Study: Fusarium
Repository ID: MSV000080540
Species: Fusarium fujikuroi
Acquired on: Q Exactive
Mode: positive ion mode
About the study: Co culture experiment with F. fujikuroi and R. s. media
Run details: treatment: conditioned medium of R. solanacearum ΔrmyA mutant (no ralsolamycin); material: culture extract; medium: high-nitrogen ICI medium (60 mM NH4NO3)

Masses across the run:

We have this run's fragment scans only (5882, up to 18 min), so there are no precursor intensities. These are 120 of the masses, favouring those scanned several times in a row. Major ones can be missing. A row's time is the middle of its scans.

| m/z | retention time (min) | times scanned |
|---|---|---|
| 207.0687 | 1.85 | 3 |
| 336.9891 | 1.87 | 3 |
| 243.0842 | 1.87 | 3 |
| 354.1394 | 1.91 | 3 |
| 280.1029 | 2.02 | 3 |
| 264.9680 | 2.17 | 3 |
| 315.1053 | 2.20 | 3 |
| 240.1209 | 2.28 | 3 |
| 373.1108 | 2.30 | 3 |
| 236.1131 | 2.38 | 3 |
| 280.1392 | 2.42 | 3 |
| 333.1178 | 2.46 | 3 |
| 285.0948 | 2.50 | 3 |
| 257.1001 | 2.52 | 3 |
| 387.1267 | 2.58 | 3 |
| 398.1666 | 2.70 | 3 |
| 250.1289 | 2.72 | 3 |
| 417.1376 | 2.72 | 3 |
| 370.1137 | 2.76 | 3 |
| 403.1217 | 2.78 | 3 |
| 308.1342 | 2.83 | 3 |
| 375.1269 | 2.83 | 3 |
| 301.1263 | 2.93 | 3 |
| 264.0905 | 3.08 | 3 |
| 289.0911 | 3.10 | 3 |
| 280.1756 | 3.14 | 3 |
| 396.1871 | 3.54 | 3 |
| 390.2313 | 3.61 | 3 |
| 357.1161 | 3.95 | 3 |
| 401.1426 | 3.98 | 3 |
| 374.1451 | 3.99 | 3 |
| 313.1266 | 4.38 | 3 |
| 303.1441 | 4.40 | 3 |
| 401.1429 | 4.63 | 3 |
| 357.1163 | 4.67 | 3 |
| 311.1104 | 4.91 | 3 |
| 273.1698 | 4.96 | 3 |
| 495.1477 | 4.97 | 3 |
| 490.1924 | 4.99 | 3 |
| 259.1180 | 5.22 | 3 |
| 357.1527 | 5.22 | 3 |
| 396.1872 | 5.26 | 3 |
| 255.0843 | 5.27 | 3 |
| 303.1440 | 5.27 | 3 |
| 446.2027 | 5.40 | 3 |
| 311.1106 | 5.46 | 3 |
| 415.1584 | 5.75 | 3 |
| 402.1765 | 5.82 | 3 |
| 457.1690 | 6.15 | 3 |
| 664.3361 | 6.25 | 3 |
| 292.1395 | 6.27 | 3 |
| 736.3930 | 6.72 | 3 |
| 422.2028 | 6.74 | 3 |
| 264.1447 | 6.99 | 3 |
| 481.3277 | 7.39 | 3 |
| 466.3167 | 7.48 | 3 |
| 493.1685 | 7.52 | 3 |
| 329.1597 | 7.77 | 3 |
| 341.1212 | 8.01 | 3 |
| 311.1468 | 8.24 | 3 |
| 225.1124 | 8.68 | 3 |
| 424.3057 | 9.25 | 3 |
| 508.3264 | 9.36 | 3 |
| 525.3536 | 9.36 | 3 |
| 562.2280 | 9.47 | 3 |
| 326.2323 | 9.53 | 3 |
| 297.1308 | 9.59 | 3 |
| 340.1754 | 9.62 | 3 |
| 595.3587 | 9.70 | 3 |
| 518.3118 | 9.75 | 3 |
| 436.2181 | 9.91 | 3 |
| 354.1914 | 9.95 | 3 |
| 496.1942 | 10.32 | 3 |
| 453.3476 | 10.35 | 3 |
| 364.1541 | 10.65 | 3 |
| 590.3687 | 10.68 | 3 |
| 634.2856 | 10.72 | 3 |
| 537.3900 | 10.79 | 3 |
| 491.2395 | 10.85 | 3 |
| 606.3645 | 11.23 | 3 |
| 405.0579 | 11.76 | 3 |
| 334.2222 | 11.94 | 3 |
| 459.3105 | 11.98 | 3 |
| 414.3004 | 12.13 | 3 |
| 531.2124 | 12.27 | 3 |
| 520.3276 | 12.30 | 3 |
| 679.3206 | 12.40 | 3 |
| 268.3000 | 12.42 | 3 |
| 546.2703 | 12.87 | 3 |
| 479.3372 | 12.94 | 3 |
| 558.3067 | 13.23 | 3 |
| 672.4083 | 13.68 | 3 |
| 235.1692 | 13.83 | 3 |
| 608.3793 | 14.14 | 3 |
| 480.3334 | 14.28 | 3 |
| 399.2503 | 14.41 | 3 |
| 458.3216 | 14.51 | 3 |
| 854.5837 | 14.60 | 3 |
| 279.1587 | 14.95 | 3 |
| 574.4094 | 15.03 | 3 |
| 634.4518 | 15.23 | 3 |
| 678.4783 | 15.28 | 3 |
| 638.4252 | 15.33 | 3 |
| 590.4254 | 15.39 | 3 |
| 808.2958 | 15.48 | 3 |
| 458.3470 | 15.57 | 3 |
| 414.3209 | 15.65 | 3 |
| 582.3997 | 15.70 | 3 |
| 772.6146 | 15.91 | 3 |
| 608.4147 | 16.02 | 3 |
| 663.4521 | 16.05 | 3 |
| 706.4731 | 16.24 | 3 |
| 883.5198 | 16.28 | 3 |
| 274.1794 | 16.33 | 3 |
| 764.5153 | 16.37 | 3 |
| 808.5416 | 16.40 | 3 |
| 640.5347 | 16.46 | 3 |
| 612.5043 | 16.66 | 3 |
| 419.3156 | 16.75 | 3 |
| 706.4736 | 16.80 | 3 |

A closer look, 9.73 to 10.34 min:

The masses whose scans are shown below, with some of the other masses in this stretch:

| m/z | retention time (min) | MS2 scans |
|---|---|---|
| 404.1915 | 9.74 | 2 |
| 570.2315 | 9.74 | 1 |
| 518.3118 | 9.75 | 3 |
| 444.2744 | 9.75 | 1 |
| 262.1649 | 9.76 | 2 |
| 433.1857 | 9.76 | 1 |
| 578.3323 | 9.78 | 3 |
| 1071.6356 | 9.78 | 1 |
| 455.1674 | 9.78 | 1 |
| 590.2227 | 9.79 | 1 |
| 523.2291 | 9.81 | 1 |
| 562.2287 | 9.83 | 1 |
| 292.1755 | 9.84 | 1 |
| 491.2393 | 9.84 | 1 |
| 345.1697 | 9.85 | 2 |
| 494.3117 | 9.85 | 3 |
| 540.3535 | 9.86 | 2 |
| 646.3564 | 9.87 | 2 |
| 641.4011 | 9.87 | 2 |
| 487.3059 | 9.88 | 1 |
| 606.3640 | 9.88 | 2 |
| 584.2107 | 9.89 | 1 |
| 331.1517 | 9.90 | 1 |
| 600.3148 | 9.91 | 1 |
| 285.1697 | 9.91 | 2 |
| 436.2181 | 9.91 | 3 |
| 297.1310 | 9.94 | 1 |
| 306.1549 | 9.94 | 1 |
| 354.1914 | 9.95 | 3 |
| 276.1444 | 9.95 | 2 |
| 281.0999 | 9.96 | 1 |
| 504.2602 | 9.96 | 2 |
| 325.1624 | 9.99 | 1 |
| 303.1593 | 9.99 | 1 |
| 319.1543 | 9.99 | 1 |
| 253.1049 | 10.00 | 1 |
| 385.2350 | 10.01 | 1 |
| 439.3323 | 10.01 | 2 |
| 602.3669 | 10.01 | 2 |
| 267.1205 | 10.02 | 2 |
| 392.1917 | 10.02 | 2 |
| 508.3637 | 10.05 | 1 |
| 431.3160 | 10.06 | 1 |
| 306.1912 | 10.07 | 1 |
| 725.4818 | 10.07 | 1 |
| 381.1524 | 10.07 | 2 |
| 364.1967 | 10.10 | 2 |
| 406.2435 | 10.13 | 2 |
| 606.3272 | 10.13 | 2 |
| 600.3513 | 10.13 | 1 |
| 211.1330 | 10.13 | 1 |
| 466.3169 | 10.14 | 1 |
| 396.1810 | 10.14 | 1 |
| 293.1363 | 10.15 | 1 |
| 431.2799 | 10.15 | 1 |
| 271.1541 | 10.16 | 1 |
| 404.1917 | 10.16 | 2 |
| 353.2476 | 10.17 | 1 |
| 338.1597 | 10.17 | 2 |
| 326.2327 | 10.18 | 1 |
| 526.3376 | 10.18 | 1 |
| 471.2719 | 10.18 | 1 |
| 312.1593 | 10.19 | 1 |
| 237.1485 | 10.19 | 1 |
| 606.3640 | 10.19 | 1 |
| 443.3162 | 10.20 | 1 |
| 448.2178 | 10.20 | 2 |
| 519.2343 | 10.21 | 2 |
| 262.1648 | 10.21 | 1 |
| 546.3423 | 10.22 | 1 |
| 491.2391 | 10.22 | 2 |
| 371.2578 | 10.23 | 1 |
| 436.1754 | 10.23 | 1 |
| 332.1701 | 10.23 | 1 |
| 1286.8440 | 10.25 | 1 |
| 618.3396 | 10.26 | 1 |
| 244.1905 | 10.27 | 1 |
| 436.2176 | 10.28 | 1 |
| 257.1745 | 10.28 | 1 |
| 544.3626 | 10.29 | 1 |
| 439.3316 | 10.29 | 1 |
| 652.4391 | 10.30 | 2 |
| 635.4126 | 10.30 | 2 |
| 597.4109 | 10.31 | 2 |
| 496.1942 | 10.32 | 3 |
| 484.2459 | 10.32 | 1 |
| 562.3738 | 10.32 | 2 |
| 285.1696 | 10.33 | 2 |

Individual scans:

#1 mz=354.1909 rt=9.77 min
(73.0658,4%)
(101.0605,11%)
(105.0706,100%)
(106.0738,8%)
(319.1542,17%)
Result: Mass differences fit H2O + NH3 to 319.1542. Likely formula C18H24O6 ([M+NH4]+, ion C18H28NO6+). Confidence 0.88.

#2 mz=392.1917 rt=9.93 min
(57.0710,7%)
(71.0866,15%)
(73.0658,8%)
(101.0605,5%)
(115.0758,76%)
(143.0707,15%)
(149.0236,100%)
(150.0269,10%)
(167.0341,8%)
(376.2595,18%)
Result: Likely formula C17H26O9 ([M+NH4]+, ion C17H30NO9+). Confidence 0.70.

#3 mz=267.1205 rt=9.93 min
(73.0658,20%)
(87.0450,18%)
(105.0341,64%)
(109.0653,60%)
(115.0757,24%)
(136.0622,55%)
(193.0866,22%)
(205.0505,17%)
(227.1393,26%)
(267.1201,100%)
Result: Low-mass fragments fit 87.0450 C4H7O2+, 73.0658 C4H9O+. Formula: undetermined. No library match.

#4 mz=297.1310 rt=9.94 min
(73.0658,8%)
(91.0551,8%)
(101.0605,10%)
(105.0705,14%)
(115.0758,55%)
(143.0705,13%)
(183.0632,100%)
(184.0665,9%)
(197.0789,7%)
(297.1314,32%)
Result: Peaks explained: 183.0632 C7H12NaO4+, 115.0758 C6H11O2+, 105.0705 C8H9+, 101.0605 C5H9O2+, 91.0551 C7H7+, 73.0658 C4H9O+. Likely formula C13H22O6 ([M+Na]+, ion C13H22NaO6+). Confidence 0.97.

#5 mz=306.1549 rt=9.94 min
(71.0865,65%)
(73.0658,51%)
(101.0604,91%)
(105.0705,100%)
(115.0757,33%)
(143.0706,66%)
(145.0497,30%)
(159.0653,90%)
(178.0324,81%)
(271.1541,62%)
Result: Candidate ion formulas, none certain: C13H24NO7+ 0.67. Assuming C13H24NO7+: fragment formulas: 159.0653 C7H11O4+, 115.0757 C6H11O2+, 105.0705 C8H9+, 101.0604 C5H9O2+, 73.0658 C4H9O+, 71.0865 C5H11+. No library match.

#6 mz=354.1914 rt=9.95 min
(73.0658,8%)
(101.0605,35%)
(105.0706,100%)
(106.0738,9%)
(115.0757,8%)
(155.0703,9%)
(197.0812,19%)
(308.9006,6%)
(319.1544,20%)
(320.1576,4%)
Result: Assigned ions: 319.1544 C18H23O5+, 197.0812 C10H13O4+, 105.0706 C8H9+, 101.0605 C5H9O2+. Likely formula C18H24O6 ([M+NH4]+, ion C18H28NO6+). Confidence 0.90.

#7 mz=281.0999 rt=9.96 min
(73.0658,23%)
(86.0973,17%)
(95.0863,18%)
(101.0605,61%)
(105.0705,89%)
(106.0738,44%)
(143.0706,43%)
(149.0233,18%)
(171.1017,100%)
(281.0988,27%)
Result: Low-mass fragments fit 105.0705 C8H9+, 101.0605 C5H9O2+, 95.0863 C7H11+, 86.0973 C5H12N+, 73.0658 C4H9O+. Possible markers: 86.0973 (leucine or isoleucine immonium). Formula: undetermined. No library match.

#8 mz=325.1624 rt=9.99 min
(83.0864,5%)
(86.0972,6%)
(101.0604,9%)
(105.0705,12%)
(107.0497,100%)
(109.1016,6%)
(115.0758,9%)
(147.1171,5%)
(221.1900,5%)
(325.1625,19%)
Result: Low-mass fragments fit 147.1171 C11H15+, 109.1016 C8H13+, 105.0705 C8H9+, 86.0972 C5H12N+. Formula: undetermined. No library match.

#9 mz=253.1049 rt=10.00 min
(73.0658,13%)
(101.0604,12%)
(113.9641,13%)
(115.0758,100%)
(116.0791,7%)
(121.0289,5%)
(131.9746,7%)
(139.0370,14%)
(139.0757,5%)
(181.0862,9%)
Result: Low-mass fragments fit 101.0604 C5H9O2+, 73.0658 C4H9O+. Formula: undetermined. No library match.

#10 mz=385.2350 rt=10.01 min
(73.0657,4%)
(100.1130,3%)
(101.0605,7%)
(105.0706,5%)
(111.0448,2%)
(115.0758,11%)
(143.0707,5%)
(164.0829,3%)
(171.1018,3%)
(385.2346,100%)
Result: Likely formula C22H34O4 ([M+Na]+, ion C22H34NaO4+). Confidence 0.83.

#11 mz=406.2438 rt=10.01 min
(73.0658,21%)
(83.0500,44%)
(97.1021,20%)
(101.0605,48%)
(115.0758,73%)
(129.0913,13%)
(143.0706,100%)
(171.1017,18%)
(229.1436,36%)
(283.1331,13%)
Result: Fragment formulas: 229.1436 C12H21O4+, 115.0758 C6H11O2+, 101.0605 C5H9O2+, 97.1021 C7H13+, 83.0500 C5H7O+, 73.0658 C4H9O+. Likely formula C19H32O8 ([M+NH4]+, ion C19H36NO8+). Confidence 0.95.

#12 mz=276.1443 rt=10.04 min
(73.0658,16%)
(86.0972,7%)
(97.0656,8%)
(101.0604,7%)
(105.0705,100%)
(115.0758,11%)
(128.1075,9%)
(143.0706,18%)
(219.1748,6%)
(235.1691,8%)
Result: Mass differences fit C8H13NO5 to 73.0658. Peaks explained: 105.0705 C8H9+, 73.0658 C4H9O+. Likely formula C12H18O6 ([M+NH4]+, ion C12H22NO6+). Confidence 0.80.

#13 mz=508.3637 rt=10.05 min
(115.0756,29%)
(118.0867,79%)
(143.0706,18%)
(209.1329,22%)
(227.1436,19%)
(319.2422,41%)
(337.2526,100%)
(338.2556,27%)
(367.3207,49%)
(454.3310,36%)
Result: Ion formula C29H50NO6+; adduct and structure open. Confidence 1.00. Likely class: Steroids and steroid derivatives.

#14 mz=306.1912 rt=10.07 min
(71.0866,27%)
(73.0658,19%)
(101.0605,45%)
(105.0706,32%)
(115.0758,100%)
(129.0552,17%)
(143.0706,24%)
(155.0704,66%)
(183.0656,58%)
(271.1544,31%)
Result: Assigned ions: 271.1544 C14H23O5+, 155.0704 C8H11O3+, 115.0758 C6H11O2+, 105.0706 C8H9+, 101.0605 C5H9O2+, 71.0866 C5H11+. Likely formula C14H24O6 ([M+NH4]+, ion C14H28NO6+). Confidence 0.98.

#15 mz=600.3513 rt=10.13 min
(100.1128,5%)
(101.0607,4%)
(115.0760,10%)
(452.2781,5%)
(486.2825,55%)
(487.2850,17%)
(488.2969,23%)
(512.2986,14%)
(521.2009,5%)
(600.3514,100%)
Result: Low-mass fragments fit 101.0607 C5H9O2+, 100.1128 C6H14N+. Candidate ion formulas, none certain: C27H55NO11P+ 0.18. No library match.

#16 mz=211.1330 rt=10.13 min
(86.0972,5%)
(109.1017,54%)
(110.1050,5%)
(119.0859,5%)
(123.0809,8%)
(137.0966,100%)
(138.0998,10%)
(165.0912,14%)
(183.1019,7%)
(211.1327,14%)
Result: Fragments: 183.1019 C10H15O3+, 165.0912 C10H13O2+, 137.0966 C9H13O+, 123.0809 C8H11O+, 119.0859 C9H11+, 109.1017 C8H13+. Likely formula C12H18O3 ([M+H]+, ion C12H19O3+). Confidence 0.96.

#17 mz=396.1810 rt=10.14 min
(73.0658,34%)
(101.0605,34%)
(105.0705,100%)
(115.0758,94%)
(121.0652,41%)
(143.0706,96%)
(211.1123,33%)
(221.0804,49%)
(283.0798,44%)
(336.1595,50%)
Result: Best ion formula, uncertain: C23H26NO5+. Confidence 0.56.

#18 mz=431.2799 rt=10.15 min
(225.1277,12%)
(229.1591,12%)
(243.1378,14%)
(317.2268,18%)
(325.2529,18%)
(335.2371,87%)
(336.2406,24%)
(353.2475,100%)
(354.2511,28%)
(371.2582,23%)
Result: Best ion formula, uncertain: C26H39O5+. Confidence 0.61.

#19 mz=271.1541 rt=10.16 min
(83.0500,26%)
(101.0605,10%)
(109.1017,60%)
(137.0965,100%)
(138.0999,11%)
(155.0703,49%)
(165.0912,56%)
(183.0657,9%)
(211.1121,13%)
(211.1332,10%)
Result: Fragments: 165.0912 C10H13O2+, 155.0703 C8H11O3+, 137.0965 C9H13O+, 109.1017 C8H13+. Likely formula C14H22O5 ([M+H]+, ion C14H23O5+). Confidence 0.91.

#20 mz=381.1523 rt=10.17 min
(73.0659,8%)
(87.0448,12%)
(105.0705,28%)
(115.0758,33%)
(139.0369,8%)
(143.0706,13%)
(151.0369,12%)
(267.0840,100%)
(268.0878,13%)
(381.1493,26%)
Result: Assigned ions: 267.0840 C11H16NaO6+, 115.0758 C6H11O2+, 105.0705 C8H9+. Best ion formula, uncertain: C17H26NaO8+. Confidence 0.56.

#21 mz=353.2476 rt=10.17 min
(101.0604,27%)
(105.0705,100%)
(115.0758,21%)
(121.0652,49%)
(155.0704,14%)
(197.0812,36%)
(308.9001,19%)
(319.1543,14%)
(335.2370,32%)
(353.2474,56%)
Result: Fragment formulas: 121.0652 C8H9O+, 105.0705 C8H9+. Ion formula C24H33O2+; adduct and structure open. Possibly formed in the source. Confidence 1.00.

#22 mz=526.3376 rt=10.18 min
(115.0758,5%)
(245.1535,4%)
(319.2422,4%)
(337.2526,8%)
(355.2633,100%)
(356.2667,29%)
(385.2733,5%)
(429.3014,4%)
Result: Fragments: 385.2733 C25H37O3+, 115.0758 C6H11O2+. Ion formula C28H48NO8+; adduct and structure open. Some main peaks are unassigned, so the spectrum may be mixed.

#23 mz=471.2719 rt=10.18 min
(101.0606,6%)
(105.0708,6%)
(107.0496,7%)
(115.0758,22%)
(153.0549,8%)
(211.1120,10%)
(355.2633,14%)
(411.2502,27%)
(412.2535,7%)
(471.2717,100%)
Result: Likely formula C26H40O6 ([M+Na]+, ion C26H40NaO6+). Confidence 0.74.

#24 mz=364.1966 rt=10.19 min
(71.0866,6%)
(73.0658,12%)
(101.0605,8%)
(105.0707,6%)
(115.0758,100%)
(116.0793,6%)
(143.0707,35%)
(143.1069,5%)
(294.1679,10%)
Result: Peaks explained: 143.1069 C8H15O2+, 115.0758 C6H11O2+, 105.0707 C8H9+, 101.0605 C5H9O2+, 73.0658 C4H9O+, 71.0866 C5H11+. Likely formula C16H26O8 ([M+NH4]+, ion C16H30NO8+). Confidence 0.79.

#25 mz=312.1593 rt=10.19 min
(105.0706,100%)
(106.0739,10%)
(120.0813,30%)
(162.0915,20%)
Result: Likely formula C19H21NO3 ([M+H]+, ion C19H22NO3+). Confidence 0.99. Likely class: Carboxylic acids and derivatives.
Ranked candidates for C19H21NO3 [M+H]+:
  0.14 CC(=O)NC(Cc1ccccc1)C(=O)OCCc1ccccc1 (in silico)
  0.86 not listed

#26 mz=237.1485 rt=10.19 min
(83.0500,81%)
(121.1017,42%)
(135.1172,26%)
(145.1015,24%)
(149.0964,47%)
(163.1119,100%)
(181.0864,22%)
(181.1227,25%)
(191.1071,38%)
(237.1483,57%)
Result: Ion formula C14H21O3+; adduct and structure open. Confidence 1.00.

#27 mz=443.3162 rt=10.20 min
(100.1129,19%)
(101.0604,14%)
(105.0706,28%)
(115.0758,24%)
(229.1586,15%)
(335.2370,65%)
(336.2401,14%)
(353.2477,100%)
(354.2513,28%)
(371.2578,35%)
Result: Ion formula C28H43O4+; adduct and structure open. Confidence 0.94. Likely class: Steroids and steroid derivatives.

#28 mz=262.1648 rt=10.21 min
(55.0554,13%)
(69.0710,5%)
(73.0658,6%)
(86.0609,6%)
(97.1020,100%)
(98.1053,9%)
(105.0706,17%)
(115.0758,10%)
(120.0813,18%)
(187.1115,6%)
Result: Likely formula C12H20O5 ([M+NH4]+, ion C12H24NO5+). Confidence 0.86.

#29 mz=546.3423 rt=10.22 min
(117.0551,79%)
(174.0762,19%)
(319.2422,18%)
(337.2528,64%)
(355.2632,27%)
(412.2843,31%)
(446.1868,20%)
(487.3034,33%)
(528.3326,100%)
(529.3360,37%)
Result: Mass differences fit H2O to 528.3326. Low-mass fragments fit 117.0551 C5H9O3+. Candidate ion formulas, none certain: C26H53KNO8+ 0.19. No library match.

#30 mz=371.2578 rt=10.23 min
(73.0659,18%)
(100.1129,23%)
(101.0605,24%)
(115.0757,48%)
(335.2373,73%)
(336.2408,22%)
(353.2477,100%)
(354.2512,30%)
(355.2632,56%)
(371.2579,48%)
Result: Ion formula C24H35O3+; adduct and structure open. Confidence 1.00. Likely class: Steroids and steroid derivatives.

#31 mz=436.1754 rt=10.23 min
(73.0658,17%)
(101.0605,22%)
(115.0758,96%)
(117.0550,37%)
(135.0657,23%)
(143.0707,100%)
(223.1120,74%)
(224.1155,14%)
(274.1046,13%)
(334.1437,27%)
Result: Best ion formula, uncertain: C23H27NNaO6+. This scan alone may not settle the call. Confidence 0.59.

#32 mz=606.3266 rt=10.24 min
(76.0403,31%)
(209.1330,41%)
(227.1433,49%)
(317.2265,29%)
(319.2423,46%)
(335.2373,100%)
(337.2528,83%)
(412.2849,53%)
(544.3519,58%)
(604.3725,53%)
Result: Best ion formula, uncertain: C32H48NO10+. Confidence 0.52.

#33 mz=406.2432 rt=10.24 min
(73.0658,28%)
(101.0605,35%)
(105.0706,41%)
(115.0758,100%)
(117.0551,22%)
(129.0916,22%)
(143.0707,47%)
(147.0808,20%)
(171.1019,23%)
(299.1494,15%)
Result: Likely formula C19H32O8 ([M+NH4]+, ion C19H36NO8+). Confidence 0.95.

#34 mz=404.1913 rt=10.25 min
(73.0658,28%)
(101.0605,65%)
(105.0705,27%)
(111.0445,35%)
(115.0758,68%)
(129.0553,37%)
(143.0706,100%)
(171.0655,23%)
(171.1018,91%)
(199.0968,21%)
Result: Candidate ion formulas, none certain: C18H30NO9+ 0.62. Assuming C18H30NO9+: peaks explained: 171.1018 C9H15O3+, 115.0758 C6H11O2+. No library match.

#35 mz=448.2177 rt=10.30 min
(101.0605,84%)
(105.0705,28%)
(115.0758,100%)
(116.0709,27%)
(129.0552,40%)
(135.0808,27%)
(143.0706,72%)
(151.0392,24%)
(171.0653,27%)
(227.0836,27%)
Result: Ion formula C20H34NO10+; adduct and structure open. Confidence 0.96. Likely class: Carboxylic acids and derivatives.

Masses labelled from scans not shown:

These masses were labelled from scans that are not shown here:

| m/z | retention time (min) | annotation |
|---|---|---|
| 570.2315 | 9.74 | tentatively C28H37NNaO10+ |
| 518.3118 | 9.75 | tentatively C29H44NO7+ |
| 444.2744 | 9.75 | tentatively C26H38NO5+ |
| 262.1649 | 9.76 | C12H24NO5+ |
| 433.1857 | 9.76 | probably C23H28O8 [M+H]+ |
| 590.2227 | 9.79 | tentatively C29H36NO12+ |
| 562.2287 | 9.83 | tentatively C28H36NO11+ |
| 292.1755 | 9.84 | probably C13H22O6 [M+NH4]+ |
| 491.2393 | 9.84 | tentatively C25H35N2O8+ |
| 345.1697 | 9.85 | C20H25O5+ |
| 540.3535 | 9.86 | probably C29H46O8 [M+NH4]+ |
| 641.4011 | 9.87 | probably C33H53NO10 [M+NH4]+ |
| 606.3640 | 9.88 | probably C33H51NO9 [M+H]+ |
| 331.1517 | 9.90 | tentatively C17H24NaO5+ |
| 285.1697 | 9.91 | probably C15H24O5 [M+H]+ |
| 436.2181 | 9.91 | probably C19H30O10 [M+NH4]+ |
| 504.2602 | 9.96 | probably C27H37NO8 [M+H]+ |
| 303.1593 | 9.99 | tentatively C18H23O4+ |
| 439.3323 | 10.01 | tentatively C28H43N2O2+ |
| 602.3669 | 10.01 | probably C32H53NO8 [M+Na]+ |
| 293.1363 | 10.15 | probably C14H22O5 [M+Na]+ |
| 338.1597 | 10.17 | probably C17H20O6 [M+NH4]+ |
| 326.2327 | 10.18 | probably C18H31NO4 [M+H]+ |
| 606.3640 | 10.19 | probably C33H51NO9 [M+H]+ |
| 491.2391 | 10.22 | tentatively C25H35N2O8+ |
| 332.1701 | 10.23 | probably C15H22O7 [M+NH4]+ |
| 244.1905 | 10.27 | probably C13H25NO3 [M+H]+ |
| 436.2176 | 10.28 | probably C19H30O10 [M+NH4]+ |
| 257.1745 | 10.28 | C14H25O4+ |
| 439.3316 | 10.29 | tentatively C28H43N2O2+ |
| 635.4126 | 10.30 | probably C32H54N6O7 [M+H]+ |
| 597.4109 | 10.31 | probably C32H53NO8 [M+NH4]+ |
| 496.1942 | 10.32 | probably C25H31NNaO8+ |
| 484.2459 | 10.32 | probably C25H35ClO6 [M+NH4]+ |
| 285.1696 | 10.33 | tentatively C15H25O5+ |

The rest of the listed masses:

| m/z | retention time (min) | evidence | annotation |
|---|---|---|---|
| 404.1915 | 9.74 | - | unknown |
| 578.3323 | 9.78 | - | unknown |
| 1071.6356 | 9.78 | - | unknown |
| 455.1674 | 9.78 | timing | probably [M+Na]+ of the molecule that gives 433.1857 (C23H28O8) |
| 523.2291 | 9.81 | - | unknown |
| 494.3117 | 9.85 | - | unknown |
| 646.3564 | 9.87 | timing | probably [M+Na]+ of the molecule that gives 641.4011 (C33H53NO10) |
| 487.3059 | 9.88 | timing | probably [M+H-2H2O]+ of the molecule that gives 540.3535 (C29H46O8) |
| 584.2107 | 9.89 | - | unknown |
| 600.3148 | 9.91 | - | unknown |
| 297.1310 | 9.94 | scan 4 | probably C13H22O6 [M+Na]+ |
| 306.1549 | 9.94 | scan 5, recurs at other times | unknown (perhaps background, or a peak's tail) |
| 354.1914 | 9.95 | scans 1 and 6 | probably C18H24O6 [M+NH4]+ |
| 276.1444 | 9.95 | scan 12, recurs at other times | probably C12H18O6 [M+NH4]+ (perhaps background, or a peak's tail) |
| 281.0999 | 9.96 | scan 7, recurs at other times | unknown (perhaps background, or a peak's tail) |
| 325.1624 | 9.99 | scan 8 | unknown |
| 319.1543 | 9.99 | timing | probably [M+H-H2O]+ of the molecule that gives 354.1914 (C18H24O6) |
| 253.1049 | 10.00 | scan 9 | unknown |
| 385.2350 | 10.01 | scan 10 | probably C22H34O4 [M+Na]+ |
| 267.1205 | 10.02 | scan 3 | unknown |
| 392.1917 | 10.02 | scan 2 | probably C17H26O9 [M+NH4]+ |
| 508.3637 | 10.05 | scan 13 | C29H50NO6+ |
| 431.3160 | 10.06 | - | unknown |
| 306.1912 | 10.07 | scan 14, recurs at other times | probably C14H24O6 [M+NH4]+ (perhaps background, or a peak's tail) |
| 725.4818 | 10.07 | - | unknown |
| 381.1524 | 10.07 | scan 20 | tentatively C17H26NaO8+ |
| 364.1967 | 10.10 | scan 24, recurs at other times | probably C16H26O8 [M+NH4]+ (perhaps background, or a peak's tail) |
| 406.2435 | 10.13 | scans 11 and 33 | probably C19H32O8 [M+NH4]+ |
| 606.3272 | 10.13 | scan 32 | tentatively C32H48NO10+ |
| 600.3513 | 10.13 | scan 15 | unknown |
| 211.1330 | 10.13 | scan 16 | probably C12H18O3 [M+H]+ |
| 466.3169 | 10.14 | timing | probably [M+NH4]+ of the molecule that gives 471.2719 (C26H40O6) |
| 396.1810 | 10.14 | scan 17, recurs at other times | tentatively C23H26NO5+ (perhaps background, or a peak's tail) |
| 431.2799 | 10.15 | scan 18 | tentatively C26H39O5+ |
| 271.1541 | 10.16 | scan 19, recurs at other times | probably C14H22O5 [M+H]+ (perhaps background, or a peak's tail) |
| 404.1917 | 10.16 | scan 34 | unknown |
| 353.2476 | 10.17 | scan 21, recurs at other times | C24H33O2+ (perhaps background, or a peak's tail) |
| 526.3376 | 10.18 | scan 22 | probably C28H48NO8+ (the spectrum may be mixed) |
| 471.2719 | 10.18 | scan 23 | probably C26H40O6 [M+Na]+ |
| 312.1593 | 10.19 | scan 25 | probably C19H21NO3 [M+H]+ |
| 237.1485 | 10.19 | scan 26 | C14H21O3+ |
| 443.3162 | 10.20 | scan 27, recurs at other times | C28H43O4+ (perhaps background, or a peak's tail) |
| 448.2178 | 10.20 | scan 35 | C20H34NO10+ |
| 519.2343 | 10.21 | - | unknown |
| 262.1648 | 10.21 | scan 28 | probably C12H20O5 [M+NH4]+ |
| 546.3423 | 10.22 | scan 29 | unknown |
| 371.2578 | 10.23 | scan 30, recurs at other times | C24H35O3+ (perhaps background, or a peak's tail) |
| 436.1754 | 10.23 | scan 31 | tentatively C23H27NNaO6+ |
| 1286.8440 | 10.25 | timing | probably [2M+NH4]+ of the molecule that gives 635.4126 (C32H54N6O7) |
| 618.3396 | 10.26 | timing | probably [M+K]+ of the molecule that gives 597.4109 (C32H53NO8) |
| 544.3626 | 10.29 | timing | probably [M+H-2H2O]+ of the molecule that gives 597.4109 (C32H53NO8) |
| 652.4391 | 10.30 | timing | probably [M+NH4]+ of the molecule that gives 635.4126 (C32H54N6O7) |
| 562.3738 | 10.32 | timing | probably [M+H-H2O]+ of the molecule that gives 597.4109 (C32H53NO8) |

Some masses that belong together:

- At 9.76 min, 2 masses probably come from one molecule, C23H28O8: 433.1857 [M+H]+ and 455.1674 [M+Na]+.
- At 9.86 min, 2 masses probably come from one molecule, C29H46O8: 540.3535 [M+NH4]+ and 487.3059 [M+H-2H2O]+.
- At 9.87 min, 2 masses probably come from one molecule, C33H53NO10: 641.4011 [M+NH4]+ and 646.3564 [M+Na]+.
- At 9.95 min, 2 masses probably come from one molecule, C18H24O6: 354.1914 [M+NH4]+ and 319.1543 [M+H-H2O]+.
- At 10.18 min, 2 masses probably come from one molecule, C26H40O6: 471.2719 [M+Na]+ and 466.3169 [M+NH4]+.
- At 10.30 min, 3 masses probably come from one molecule, C32H54N6O7: 635.4126 [M+H]+, 652.4391 [M+NH4]+ and 1286.8440 [2M+NH4]+.
- At 10.31 min, 4 masses probably come from one molecule, C32H53NO8: 597.4109 [M+NH4]+, 618.3396 [M+K]+, 562.3738 [M+H-H2O]+ and 544.3626 [M+H-2H2O]+.